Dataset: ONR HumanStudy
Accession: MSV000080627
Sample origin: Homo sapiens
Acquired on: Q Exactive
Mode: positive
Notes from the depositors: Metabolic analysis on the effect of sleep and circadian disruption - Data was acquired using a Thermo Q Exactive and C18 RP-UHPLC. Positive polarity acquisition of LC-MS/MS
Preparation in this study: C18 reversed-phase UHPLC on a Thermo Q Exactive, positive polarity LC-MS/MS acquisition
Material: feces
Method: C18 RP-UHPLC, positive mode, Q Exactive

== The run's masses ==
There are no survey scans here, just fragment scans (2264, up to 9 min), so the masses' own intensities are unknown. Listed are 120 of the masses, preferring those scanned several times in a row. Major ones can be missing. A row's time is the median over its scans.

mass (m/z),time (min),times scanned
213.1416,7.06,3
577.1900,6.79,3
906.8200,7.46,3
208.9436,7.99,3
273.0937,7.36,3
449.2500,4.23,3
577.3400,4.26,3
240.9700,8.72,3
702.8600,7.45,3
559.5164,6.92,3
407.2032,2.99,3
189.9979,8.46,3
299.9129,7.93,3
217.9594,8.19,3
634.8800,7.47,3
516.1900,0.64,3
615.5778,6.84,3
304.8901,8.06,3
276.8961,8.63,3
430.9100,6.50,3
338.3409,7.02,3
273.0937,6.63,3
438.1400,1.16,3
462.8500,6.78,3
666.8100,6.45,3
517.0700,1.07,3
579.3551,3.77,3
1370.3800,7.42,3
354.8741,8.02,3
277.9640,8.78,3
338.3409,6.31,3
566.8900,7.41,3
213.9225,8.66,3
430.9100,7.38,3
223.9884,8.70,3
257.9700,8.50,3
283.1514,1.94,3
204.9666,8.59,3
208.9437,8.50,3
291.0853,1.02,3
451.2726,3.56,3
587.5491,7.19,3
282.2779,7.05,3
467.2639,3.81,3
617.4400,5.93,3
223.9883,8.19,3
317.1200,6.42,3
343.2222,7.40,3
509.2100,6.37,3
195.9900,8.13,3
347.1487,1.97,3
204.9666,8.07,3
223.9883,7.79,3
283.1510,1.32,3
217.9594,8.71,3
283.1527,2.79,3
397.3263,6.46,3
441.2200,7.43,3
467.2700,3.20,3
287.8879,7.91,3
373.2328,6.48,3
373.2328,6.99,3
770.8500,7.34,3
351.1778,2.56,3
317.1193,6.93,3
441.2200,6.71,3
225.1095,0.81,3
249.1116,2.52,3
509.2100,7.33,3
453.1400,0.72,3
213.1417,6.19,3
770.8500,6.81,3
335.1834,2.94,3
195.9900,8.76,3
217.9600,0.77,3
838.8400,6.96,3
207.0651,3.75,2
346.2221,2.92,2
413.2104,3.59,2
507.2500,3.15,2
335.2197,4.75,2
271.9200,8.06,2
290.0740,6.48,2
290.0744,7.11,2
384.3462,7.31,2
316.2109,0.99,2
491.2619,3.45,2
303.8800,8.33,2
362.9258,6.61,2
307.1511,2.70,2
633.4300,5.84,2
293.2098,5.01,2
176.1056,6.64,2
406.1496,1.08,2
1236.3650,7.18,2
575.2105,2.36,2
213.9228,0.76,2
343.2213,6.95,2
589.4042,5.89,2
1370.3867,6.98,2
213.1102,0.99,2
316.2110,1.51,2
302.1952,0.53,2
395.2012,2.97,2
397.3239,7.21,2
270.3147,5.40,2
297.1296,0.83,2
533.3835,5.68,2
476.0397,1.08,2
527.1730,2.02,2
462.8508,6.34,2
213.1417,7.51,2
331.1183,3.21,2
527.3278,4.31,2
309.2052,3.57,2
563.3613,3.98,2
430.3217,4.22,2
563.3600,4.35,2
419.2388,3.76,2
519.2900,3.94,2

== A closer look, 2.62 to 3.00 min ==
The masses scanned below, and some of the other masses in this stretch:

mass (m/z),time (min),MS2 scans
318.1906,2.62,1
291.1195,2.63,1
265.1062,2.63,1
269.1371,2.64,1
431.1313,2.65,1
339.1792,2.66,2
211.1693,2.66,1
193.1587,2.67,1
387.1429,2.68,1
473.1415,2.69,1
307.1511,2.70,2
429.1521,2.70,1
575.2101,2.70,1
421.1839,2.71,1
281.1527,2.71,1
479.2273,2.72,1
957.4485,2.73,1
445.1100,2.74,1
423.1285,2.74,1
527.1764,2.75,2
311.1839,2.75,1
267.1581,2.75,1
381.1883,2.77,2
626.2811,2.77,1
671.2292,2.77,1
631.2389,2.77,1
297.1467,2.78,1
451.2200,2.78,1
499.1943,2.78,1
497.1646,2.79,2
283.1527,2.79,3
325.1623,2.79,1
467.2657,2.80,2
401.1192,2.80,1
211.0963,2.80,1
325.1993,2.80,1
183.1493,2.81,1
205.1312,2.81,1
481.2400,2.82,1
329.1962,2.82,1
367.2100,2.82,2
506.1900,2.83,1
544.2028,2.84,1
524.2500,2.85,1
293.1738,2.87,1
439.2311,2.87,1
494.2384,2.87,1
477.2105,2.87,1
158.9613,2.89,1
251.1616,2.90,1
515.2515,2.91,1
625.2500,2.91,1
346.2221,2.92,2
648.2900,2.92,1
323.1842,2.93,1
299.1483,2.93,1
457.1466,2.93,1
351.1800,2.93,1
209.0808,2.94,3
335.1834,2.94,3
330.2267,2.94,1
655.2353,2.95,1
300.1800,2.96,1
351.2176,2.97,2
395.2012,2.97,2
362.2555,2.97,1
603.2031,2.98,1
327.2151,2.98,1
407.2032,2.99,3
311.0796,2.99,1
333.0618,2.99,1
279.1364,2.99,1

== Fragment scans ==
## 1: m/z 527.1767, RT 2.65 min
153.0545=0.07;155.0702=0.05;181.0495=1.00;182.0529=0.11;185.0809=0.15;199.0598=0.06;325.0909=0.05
[M+H]+ of C24H30O13; a weak lead is COc1cc(C(=O)OCC2OC(Oc3cc(OC)c(OC)c(OC)c3)C(O)C(O)C2O)cc(OC)c1O or something close to it. Confidence 0.53. Likely class: Tannins.
Structure candidates for C24H30O13 [M+H]+, most likely first:
COc1cc(C(=O)OCC2OC(Oc3cc(OC)c(OC)c(OC)c3)C(O)C(O)C2O)cc(OC)c1O: 12%
COc1cc(OC)c(OC2OC(COC(=O)c3cc(OC)c(O)c(OC)c3)C(O)C(O)C2O)c(OC)c1 (in silico): 4%
none of these: 84%
Fragment ions:
325.0909 = C15H17O8+
199.0598 = C9H11O5+
185.0809 = C9H13O4+
181.0495 = C9H9O4+
155.0702 = C8H11O3+
153.0545 = C8H9O3+

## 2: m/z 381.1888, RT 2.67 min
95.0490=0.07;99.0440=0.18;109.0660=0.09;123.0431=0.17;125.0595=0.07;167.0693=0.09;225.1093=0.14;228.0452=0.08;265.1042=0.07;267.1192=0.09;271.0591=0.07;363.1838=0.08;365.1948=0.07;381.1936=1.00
Low-mass fragments fit 109.0660 C7H9O+.

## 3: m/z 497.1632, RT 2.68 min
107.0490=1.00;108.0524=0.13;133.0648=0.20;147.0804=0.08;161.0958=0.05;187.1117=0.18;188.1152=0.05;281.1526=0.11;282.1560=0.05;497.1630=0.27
C21H30NaO12+; most likely C21H30O12 as [M+Na]+. No structure assigned. A better scan would help confirm this. Confidence 0.92.
Fragment ions:
497.1630 = precursor
187.1117 = C13H15O+
161.0958 = C11H13O+
147.0804 = C10H11O+
133.0648 = C9H9O+
107.0490 = C7H7O+

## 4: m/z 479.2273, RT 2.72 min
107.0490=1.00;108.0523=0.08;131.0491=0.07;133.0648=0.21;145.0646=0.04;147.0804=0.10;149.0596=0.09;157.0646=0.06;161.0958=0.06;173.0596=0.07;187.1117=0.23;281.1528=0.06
[M+H]+ of C25H34O9; a weak lead is OCC1OC(OC(CCc2ccc(O)cc2)CC(O)CCc2ccc(O)cc2)C(O)C(O)C1O or something close to it. Confidence 0.59.
Fragment ions:
281.1528 = C19H21O2+
187.1117 = C13H15O+
173.0596 = C11H9O2+
161.0958 = C11H13O+
157.0646 = C11H9O+
149.0596 = C9H9O2+
147.0804 = C10H11O+
145.0646 = C10H9O+
133.0648 = C9H9O+
131.0491 = C9H7O+
107.0490 = C7H7O+

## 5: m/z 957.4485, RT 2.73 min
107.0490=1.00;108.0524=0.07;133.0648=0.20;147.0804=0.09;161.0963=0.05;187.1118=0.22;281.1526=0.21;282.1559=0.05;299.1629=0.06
Elutes with scan 4, and the two masses fit one molecule, C25H34O9, as [M+H]+ there and [2M+H]+ here. The ion is then C50H69O18+.
Fragment ions:
299.1629 = C19H23O3+
281.1526 = C19H21O2+
187.1118 = C13H15O+
161.0963 = C11H13O+
147.0804 = C10H11O+
133.0648 = C9H9O+
107.0490 = C7H7O+

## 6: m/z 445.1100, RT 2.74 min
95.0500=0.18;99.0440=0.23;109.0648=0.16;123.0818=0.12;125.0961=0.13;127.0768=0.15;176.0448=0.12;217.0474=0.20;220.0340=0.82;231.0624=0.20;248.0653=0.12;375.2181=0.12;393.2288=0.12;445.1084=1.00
C20H22NaO10+; most likely C20H22O10 as [M+Na]+. No structure assigned. A better scan would help confirm this. Confidence 0.92.
Structure candidates for C20H22O10 [M+Na]+, most likely first:
COc1cc(C(=O)C(CO)Oc2c(OC)cc(C(=O)O)cc2OC)cc(OC)c1O: 44%
none of these: 56%
Fragment ions:
445.1084 = precursor
231.0624 = C11H12NaO4+
127.0768 = C7H11O2+
109.0648 = C7H9O+
99.0440 = C5H7O2+
95.0500 = C6H7O+

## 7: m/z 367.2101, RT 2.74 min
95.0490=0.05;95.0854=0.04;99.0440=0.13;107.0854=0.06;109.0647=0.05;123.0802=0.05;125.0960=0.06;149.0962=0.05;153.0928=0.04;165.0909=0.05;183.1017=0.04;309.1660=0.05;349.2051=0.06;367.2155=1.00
C20H31O6+; most likely C20H30O6 as [M+H]+. No structure assigned. Confidence 0.79.
Fragment ions:
367.2155 = precursor
183.1017 = C10H15O3+
165.0909 = C10H13O2+
149.0962 = C10H13O+
109.0647 = C7H9O+
107.0854 = C8H11+
99.0440 = C5H7O2+
95.0854 = C7H11+
95.0490 = C6H7O+

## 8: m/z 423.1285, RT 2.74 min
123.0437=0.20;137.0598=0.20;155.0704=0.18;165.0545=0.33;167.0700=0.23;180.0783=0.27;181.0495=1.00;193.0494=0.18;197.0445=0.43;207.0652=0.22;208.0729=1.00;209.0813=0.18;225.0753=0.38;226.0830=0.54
Comes out with scan 6, and together they fit one molecule, C20H22O10, as [M+Na]+ there and [M+H]+ here. So this ion is probably C20H23O10+.
Structure candidates for C20H22O10 [M+H]+, most likely first:
COc1cc(C(=O)C(CO)Oc2c(OC)cc(C(=O)O)cc2OC)cc(OC)c1O: 47%
none of these: 53%
Fragment ions:
225.0753 = C11H13O5+
209.0813 = C11H13O4+
207.0652 = C11H11O4+
197.0445 = C9H9O5+
193.0494 = C10H9O4+
181.0495 = C9H9O4+
167.0700 = C9H11O3+
165.0545 = C9H9O3+
155.0704 = C8H11O3+
137.0598 = C8H9O2+
123.0437 = C7H7O2+

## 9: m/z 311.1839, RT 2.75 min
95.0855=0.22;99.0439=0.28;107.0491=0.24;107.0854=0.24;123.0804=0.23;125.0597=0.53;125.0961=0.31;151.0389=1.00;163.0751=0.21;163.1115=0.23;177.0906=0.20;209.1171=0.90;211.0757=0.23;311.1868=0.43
Tentative composition C17H27O5+. Confidence 0.63.
Fragment ions:
311.1868 = precursor
209.1171 = C12H17O3+
177.0906 = C11H13O2+
163.1115 = C11H15O+
163.0751 = C10H11O2+
151.0389 = C8H7O3+
125.0597 = C7H9O2+
107.0854 = C8H11+
107.0491 = C7H7O+
99.0439 = C5H7O2+
95.0855 = C7H11+

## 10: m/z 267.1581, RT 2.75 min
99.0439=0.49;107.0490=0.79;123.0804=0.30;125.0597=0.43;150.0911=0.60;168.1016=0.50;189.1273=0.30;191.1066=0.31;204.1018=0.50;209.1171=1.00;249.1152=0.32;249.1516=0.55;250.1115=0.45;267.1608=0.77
C15H23O4+; most likely C15H22O4 as [M+H]+. No structure assigned. Confidence 0.77.
Fragment ions:
267.1608 = precursor
209.1171 = C12H17O3+
191.1066 = C12H15O2+
189.1273 = C13H17O+
125.0597 = C7H9O2+
107.0490 = C7H7O+
99.0439 = C5H7O2+

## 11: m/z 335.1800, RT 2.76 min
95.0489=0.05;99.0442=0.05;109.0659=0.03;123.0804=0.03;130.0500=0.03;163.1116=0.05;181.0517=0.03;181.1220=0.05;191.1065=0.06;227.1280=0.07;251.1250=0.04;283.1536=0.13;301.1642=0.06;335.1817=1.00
C17H28NaO5+; most likely C17H28O5 as [M+Na]+. No structure assigned. A better scan would help confirm this. Confidence 0.73.
Fragment ions:
335.1817 = precursor
251.1250 = C12H20NaO4+
227.1280 = C12H19O4+
191.1065 = C12H15O2+
181.1220 = C11H17O2+
163.1116 = C11H15O+
109.0659 = C7H9O+
99.0442 = C5H7O2+
95.0489 = C6H7O+

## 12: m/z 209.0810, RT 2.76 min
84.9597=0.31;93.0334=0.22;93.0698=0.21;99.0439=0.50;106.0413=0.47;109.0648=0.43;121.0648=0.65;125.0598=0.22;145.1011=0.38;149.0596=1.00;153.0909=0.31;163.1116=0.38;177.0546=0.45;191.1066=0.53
Ion formula C11H13O4+; adduct and structure open. Confidence 1.00.
Fragment ions:
177.0546 = C10H9O3+
153.0909 = C9H13O2+
149.0596 = C9H9O2+
125.0598 = C7H9O2+
121.0648 = C8H9O+
109.0648 = C7H9O+
99.0439 = C5H7O2+
93.0698 = C7H9+
93.0334 = C6H5O+

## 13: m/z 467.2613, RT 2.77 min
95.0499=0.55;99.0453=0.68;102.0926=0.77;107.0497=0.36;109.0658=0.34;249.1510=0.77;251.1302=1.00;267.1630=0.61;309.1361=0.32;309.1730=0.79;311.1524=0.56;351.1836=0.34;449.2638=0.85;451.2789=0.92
Low-mass fragments fit 102.0926 C5H12NO+, 99.0453 C5H7O2+.

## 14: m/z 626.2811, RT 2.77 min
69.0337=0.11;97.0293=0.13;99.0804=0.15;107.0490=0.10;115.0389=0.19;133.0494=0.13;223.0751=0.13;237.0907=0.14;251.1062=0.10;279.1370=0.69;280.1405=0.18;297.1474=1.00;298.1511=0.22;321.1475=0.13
C30H44NO13+; most likely C30H40O13 as [M+NH4]+. No structure assigned. Confidence 0.99.
Fragment ions:
321.1475 = C21H21O3+
297.1474 = C19H21O3+
279.1370 = C19H19O2+
251.1062 = C17H15O2+
237.0907 = C16H13O2+
223.0751 = C15H11O2+
133.0494 = C5H9O4+
115.0389 = C5H7O3+
107.0490 = C7H7O+
99.0804 = C6H11O+
97.0293 = C5H5O2+
69.0337 = C4H5O+

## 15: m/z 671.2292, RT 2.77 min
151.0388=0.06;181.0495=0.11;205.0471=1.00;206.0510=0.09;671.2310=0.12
Ranked ion formulas (unconfirmed): C27H44O17P+ 0.22.

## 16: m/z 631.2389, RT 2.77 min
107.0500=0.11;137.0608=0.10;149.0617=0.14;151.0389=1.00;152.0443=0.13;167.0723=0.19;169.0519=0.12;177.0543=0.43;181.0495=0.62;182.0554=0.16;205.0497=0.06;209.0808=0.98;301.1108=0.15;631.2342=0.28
Elutes with scan 14, and the two masses fit one molecule, C30H40O13, as [M+NH4]+ there and [M+Na]+ here. That would make the ion C30H40NaO13+.
Fragment ions:
631.2342 = precursor
301.1108 = C10H21O10+
209.0808 = C11H13O4+
205.0497 = C11H9O4+
181.0495 = C9H9O4+
177.0543 = C10H9O3+
151.0389 = C8H7O3+
137.0608 = C8H9O2+
107.0500 = C7H7O+

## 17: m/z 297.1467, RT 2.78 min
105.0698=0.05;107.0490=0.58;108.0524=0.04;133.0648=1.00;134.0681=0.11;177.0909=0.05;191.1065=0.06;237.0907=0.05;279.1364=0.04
Ion formula C19H21O3+; adduct and structure open. Confidence 1.00.
Fragment ions:
279.1364 = C19H19O2+
237.0907 = C16H13O2+
191.1065 = C12H15O2+
177.0909 = C11H13O2+
133.0648 = C9H9O+
107.0490 = C7H7O+
105.0698 = C8H9+

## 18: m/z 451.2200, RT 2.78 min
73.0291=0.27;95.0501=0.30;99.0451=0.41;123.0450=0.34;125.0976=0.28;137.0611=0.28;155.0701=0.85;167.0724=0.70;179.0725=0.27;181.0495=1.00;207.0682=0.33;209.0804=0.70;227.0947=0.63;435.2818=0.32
Ranked ion formulas (unconfirmed): C26H31N2O5+ 0.08. Low-mass fragments fit 73.0291 C3H5O2+.

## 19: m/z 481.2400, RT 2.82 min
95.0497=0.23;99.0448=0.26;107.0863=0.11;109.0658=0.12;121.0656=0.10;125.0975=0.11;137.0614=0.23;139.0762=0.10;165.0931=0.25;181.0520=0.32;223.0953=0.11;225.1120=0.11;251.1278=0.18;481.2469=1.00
Ranked ion formulas (unconfirmed): C29H37O4S+ 0.09. Low-mass fragments fit 107.0863 C8H11+.

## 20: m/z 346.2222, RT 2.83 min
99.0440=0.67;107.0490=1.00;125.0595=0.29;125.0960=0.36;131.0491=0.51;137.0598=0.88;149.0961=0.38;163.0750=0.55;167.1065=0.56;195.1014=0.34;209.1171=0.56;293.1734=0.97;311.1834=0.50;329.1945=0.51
C17H32NO6+; most likely C17H28O6 as [M+NH4]+. No structure assigned. Confidence 0.89.
Fragment ions:
329.1945 = C17H29O6+
311.1834 = C17H27O5+
293.1734 = C17H25O4+
167.1065 = C10H15O2+
163.0750 = C10H11O2+
149.0961 = C10H13O+
137.0598 = C8H9O2+
131.0491 = C9H7O+
125.0595 = C7H9O2+
107.0490 = C7H7O+
99.0440 = C5H7O2+

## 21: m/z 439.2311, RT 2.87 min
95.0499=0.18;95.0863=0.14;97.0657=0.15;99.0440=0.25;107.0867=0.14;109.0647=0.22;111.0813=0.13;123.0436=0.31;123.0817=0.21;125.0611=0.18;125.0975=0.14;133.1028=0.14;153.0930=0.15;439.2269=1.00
Low-mass fragments fit 125.0611 C7H9O2+, 107.0867 C8H11+, 95.0863 C7H11+.

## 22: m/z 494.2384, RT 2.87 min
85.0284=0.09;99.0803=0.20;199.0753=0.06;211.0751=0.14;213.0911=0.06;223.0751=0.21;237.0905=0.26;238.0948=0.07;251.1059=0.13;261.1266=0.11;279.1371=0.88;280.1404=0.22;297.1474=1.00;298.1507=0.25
C25H36NO9+; most likely C25H32O9 as [M+NH4]+. No structure assigned. Confidence 1.00.
Fragment ions:
297.1474 = C19H21O3+
261.1266 = C19H17O+
251.1059 = C17H15O2+
237.0905 = C16H13O2+
223.0751 = C15H11O2+
213.0911 = C14H13O2+
211.0751 = C14H11O2+
199.0753 = C13H11O2+
99.0803 = C6H11O+
85.0284 = C4H5O2+

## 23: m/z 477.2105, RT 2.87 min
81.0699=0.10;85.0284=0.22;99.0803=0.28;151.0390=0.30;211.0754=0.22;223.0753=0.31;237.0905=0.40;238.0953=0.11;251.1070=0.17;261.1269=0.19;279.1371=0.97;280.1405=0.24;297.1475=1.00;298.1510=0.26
Appears at about the same time as scan 22, and the two masses fit one molecule, C25H32O9, as [M+NH4]+ there and [M+H]+ here. The ion is then C25H33O9+.
Fragment ions:
297.1475 = C19H21O3+
279.1371 = C19H19O2+
261.1269 = C19H17O+
251.1070 = C17H15O2+
237.0905 = C16H13O2+
223.0753 = C15H11O2+
211.0754 = C14H11O2+
151.0390 = C8H7O3+
99.0803 = C6H11O+
85.0284 = C4H5O2+
81.0699 = C6H9+

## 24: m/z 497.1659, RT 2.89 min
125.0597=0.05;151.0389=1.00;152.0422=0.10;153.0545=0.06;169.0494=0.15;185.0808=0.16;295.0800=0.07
[M+H]+ of C23H28O12; a weak lead is COc1cc(C(=O)OCC2OC(Oc3cc(OC)c(OC)c(OC)c3)C(O)C(O)C2O)ccc1O or something close to it. Confidence 0.53. Likely class: Tannins.
Structure candidates for C23H28O12 [M+H]+, most likely first:
COc1cc(C(=O)OCC2OC(Oc3cc(OC)c(OC)c(OC)c3)C(O)C(O)C2O)ccc1O: 42%
none of these: 58%
Fragment ions:
295.0800 = C14H15O7+
185.0808 = C9H13O4+
169.0494 = C8H9O4+
153.0545 = C8H9O3+
151.0389 = C8H7O3+
125.0597 = C7H9O2+

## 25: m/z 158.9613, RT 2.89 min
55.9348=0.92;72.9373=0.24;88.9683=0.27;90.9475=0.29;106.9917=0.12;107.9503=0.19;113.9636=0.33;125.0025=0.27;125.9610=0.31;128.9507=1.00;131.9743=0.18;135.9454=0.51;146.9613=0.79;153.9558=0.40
Likely salt cluster ion. Confidence 0.80.

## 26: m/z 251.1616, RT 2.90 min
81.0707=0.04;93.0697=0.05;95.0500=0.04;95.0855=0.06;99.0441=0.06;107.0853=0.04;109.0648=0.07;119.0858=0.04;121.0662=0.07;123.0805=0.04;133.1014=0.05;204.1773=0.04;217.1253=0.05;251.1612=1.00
Tentative composition C15H23O3+. Confidence 0.61.
Fragment ions:
251.1612 = precursor
133.1014 = C10H13+
121.0662 = C8H9O+
119.0858 = C9H11+
109.0648 = C7H9O+
107.0853 = C8H11+
99.0441 = C5H7O2+
95.0855 = C7H11+
95.0500 = C6H7O+
93.0697 = C7H9+
81.0707 = C6H9+

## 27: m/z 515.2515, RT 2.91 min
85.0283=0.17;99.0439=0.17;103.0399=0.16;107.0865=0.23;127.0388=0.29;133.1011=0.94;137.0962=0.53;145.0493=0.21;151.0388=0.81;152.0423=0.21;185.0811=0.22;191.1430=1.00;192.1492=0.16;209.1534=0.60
C25H39O11+; most likely C25H38O11 as [M+H]+. No structure assigned. Confidence 0.97. Likely class: Saccharolipids.
Structure candidates for C25H38O11 [M+H]+, most likely first:
CC1=CC(=O)CC(C)(C)C1C=CC(C)OC1OC(CO)C(O)C(OC(=O)CC(C)(O)CC(=O)O)C1O (in silico): 8%
CC1=CC(=O)CC(C)(C)C1C=CC(C)OC1OC(COC(=O)CC(C)(O)CC(=O)O)C(O)C(O)C1O (in silico): 7%
none of these: 85%
Fragment ions:
209.1534 = C13H21O2+
191.1430 = C13H19O+
185.0811 = C9H13O4+
151.0388 = C8H7O3+
145.0493 = C6H9O4+
137.0962 = C9H13O+
133.1011 = C10H13+
127.0388 = C6H7O3+
107.0865 = C8H11+
103.0399 = C4H7O3+
99.0439 = C5H7O2+
85.0283 = C4H5O2+

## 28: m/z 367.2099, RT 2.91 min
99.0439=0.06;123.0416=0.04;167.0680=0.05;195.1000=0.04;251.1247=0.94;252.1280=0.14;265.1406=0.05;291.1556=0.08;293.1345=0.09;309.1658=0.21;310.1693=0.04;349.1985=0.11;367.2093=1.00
C18H32NaO6+; most likely C18H32O6 as [M+Na]+. No structure assigned. This ion alone may not settle the call. Confidence 0.90.
Fragment ions:
367.2093 = precursor
349.1985 = C18H30NaO5+
309.1658 = C15H26NaO5+
293.1345 = C14H22NaO5+
291.1556 = C15H24NaO4+
251.1247 = C12H20NaO4+
167.0680 = C7H12NaO3+
123.0416 = C5H8NaO2+
99.0439 = C5H7O2+

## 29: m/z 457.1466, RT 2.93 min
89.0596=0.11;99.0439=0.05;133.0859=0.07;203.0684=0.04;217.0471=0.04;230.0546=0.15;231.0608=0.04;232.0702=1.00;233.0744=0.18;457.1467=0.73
C22H26NaO9+; most likely C22H26O9 as [M+Na]+. No structure assigned. Confidence 0.95.
Structure candidates for C22H26O9 [M+Na]+, most likely first:
COc1cc(C(=O)C(CO)Oc2c(OC)cc(C=CCO)cc2OC)cc(OC)c1O (in silico): 13%
COc1cc(C(O)C(CO)Oc2c(OC)cc(C=CCO)cc2OC)cc2c1OCO2 (in silico): 5%
none of these: 82%
Fragment ions:
457.1467 = precursor
133.0859 = C6H13O3+
99.0439 = C5H7O2+
89.0596 = C4H9O2+

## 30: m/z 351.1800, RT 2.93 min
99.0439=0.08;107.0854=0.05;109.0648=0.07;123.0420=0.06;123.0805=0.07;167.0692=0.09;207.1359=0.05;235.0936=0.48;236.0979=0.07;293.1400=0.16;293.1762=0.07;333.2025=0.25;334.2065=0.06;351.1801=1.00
Comes out with scan 20, and the two masses fit one molecule, C17H28O6, as [M+NH4]+ there and [M+Na]+ here. So this ion is probably C17H28NaO6+.
Fragment ions:
351.1801 = precursor
293.1762 = C17H25O4+
235.0936 = C11H16NaO4+
123.0420 = C5H8NaO2+
109.0648 = C7H9O+
107.0854 = C8H11+
99.0439 = C5H7O2+

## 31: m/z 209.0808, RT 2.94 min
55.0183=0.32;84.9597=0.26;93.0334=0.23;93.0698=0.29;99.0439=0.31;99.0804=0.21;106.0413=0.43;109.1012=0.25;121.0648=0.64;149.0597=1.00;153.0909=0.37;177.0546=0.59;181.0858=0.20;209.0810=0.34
Ion formula C11H13O4+; adduct and structure open. Confidence 1.00.
Fragment ions:
209.0810 = precursor
181.0858 = C10H13O3+
177.0546 = C10H9O3+
153.0909 = C9H13O2+
149.0597 = C9H9O2+
121.0648 = C8H9O+
109.1012 = C8H13+
99.0439 = C5H7O2+
93.0698 = C7H9+
93.0334 = C6H5O+
55.0183 = C3H3O+

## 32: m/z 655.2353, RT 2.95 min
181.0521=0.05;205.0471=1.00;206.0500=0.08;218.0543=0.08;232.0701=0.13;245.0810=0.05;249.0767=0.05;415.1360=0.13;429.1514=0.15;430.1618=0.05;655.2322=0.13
C32H40NaO13+; most likely C32H40O13 as [M+Na]+. No structure assigned. Confidence 0.97.
Structure candidates for C32H40O13 [M+Na]+, most likely first:
COc1cc(C(O)C(CO)Oc2c(OC)cc(C(O)C(CO)Oc3c(OC)cc(C=CCO)cc3OC)cc2OC)ccc1O (in silico): 8%
COc1cc(C(O)C(CO)Oc2c(OC)cc(C=CCO)cc2OC)ccc1OC(CO)C(O)c1cc(OC)c(O)c(OC)c1 (in silico): 3%
none of these: 89%
Fragment ions:
655.2322 = precursor
249.0767 = C13H13O5+
245.0810 = C14H13O4+
205.0471 = C9H10NaO4+

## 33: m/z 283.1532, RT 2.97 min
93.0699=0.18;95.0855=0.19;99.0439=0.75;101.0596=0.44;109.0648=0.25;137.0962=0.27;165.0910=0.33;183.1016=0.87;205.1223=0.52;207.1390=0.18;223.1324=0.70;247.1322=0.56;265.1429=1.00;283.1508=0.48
Ion formula C15H23O5+; adduct and structure open. Confidence 1.00.
Fragment ions:
283.1508 = precursor
265.1429 = C15H21O4+
247.1322 = C15H19O3+
223.1324 = C13H19O3+
207.1390 = C13H19O2+
205.1223 = C13H17O2+
183.1016 = C10H15O3+
165.0910 = C10H13O2+
137.0962 = C9H13O+
109.0648 = C7H9O+
101.0596 = C5H9O2+
99.0439 = C5H7O2+
95.0855 = C7H11+
93.0699 = C7H9+

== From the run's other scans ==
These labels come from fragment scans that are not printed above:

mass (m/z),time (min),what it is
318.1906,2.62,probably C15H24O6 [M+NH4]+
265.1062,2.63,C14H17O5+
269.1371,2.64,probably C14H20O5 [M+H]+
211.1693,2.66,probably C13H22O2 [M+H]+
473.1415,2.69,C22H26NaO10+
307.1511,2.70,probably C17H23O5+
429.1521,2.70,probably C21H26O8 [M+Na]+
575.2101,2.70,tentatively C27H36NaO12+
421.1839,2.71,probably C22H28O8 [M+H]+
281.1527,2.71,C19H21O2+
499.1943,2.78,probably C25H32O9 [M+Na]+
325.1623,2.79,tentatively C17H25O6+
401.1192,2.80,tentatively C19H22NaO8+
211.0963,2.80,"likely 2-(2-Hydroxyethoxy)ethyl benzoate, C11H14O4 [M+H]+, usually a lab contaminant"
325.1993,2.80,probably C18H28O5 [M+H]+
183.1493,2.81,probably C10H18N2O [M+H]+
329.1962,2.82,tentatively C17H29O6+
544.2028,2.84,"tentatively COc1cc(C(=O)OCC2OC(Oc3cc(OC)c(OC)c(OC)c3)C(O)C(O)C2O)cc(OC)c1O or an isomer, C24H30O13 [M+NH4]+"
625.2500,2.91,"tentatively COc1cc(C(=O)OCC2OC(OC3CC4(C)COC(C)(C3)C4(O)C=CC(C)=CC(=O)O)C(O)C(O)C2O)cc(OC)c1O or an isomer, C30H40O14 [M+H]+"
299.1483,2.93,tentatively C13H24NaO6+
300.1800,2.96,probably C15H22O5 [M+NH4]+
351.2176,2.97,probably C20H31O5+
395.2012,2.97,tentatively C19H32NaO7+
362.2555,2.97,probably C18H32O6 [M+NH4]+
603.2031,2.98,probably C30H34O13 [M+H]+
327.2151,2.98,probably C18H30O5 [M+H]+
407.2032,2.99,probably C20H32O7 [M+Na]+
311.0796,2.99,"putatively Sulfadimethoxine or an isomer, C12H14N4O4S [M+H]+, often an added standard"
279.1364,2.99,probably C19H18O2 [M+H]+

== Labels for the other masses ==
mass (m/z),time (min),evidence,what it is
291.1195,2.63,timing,probably [M+Na]+ of the molecule that gives 269.1371 (C14H20O5)
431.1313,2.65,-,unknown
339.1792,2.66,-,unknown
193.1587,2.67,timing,probably [M+H-H2O]+ of the molecule that gives 211.1693 (C13H22O2)
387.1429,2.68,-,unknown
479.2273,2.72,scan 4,"tentatively OCC1OC(OC(CCc2ccc(O)cc2)CC(O)CCc2ccc(O)cc2)C(O)C(O)C1O or an isomer, C25H34O9 [M+H]+"
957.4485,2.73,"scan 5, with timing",probably [2M+H]+ of the molecule that gives 479.2273 (C25H34O9)
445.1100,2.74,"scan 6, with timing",probably [M+Na]+ of the molecule that gives 423.1285 (C20H22O10)
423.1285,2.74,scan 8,probably C20H22O10 [M+H]+
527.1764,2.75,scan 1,"tentatively COc1cc(C(=O)OCC2OC(Oc3cc(OC)c(OC)c(OC)c3)C(O)C(O)C2O)cc(OC)c1O or an isomer, C24H30O13 [M+H]+"
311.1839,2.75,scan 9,tentatively C17H27O5+
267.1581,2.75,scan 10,probably C15H22O4 [M+H]+
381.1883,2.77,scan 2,unknown
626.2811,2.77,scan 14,probably C30H40O13 [M+NH4]+
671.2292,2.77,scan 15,unknown
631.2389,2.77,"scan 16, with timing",probably [M+Na]+ of the molecule that gives 626.2811 (C30H40O13)
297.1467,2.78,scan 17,C19H21O3+
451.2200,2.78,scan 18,unknown
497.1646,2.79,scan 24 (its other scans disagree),"tentatively COc1cc(C(=O)OCC2OC(Oc3cc(OC)c(OC)c(OC)c3)C(O)C(O)C2O)ccc1O or an isomer, C23H28O12 [M+H]+"
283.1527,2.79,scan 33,C15H23O5+
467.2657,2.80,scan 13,unknown
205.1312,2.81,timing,probably [M+Na]+ of the molecule that gives 183.1493 (C10H18N2O)
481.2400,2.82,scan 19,unknown
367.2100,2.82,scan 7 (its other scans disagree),probably C20H30O6 [M+H]+
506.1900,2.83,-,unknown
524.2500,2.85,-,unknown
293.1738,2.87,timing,probably [M+H-2H2O]+ of the molecule that gives 346.2221 (C17H28O6)
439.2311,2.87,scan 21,unknown
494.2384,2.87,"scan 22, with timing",probably [M+NH4]+ of the molecule that gives 477.2105 (C25H32O9)
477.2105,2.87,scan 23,probably C25H32O9 [M+H]+
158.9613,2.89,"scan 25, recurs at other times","probably a salt cluster ion (perhaps background, or a peak's tail)"
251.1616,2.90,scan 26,tentatively C15H23O3+
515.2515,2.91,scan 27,probably C25H38O11 [M+H]+
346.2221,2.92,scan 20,probably C17H28O6 [M+NH4]+
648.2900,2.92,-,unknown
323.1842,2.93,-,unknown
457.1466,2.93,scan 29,probably C22H26O9 [M+Na]+
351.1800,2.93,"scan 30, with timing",probably [M+Na]+ of the molecule that gives 346.2221 (C17H28O6)
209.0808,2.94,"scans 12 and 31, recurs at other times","C11H13O4+ (perhaps background, or a peak's tail)"
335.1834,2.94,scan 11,probably C17H28O5 [M+Na]+
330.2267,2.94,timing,probably [M+NH4]+ of the molecule that gives 335.1834 (C17H28O5)
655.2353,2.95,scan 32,probably C32H40O13 [M+Na]+
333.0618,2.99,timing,"probably [M+Na]+ of the molecule that gives 311.0796 (putatively Sulfadimethoxine or an isomer), often an added standard"

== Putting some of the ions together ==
- At 2.64 min, 2 masses probably come from one molecule, C14H20O5: 269.1371 [M+H]+ and 291.1195 [M+Na]+.
- At 2.66 min, 2 masses probably come from one molecule, C13H22O2: 211.1693 [M+H]+ and 193.1587 [M+H-H2O]+.
- At 2.72 min, 2 masses probably come from one molecule, tentatively OCC1OC(OC(CCc2ccc(O)cc2)CC(O)CCc2ccc(O)cc2)C(O)C(O)C1O or an isomer (C25H34O9): 479.2273 [M+H]+ and 957.4485 [2M+H]+.
- At 2.74 min, 2 masses probably come from one molecule, C20H22O10: 423.1285 [M+H]+ and 445.1100 [M+Na]+.
- At 2.77 min, 2 masses probably come from one molecule, C30H40O13: 626.2811 [M+NH4]+ and 631.2389 [M+Na]+.
- At 2.81 min, 2 masses probably come from one molecule, C10H18N2O: 183.1493 [M+H]+ and 205.1312 [M+Na]+.
- At 2.87 min, 2 masses probably come from one molecule, C25H32O9: 477.2105 [M+H]+ and 494.2384 [M+NH4]+.
- At 2.92 min, 3 masses probably come from one molecule, C17H28O6: 346.2221 [M+NH4]+, 351.1800 [M+Na]+ and 293.1738 [M+H-2H2O]+.
- At 2.94 min, 2 masses probably come from one molecule, C17H28O5: 335.1834 [M+Na]+ and 330.2267 [M+NH4]+.
- At 2.99 min, 2 masses probably come from one molecule, putatively Sulfadimethoxine or an isomer (C12H14N4O4S), often an added standard: 311.0796 [M+H]+ and 333.0618 [M+Na]+.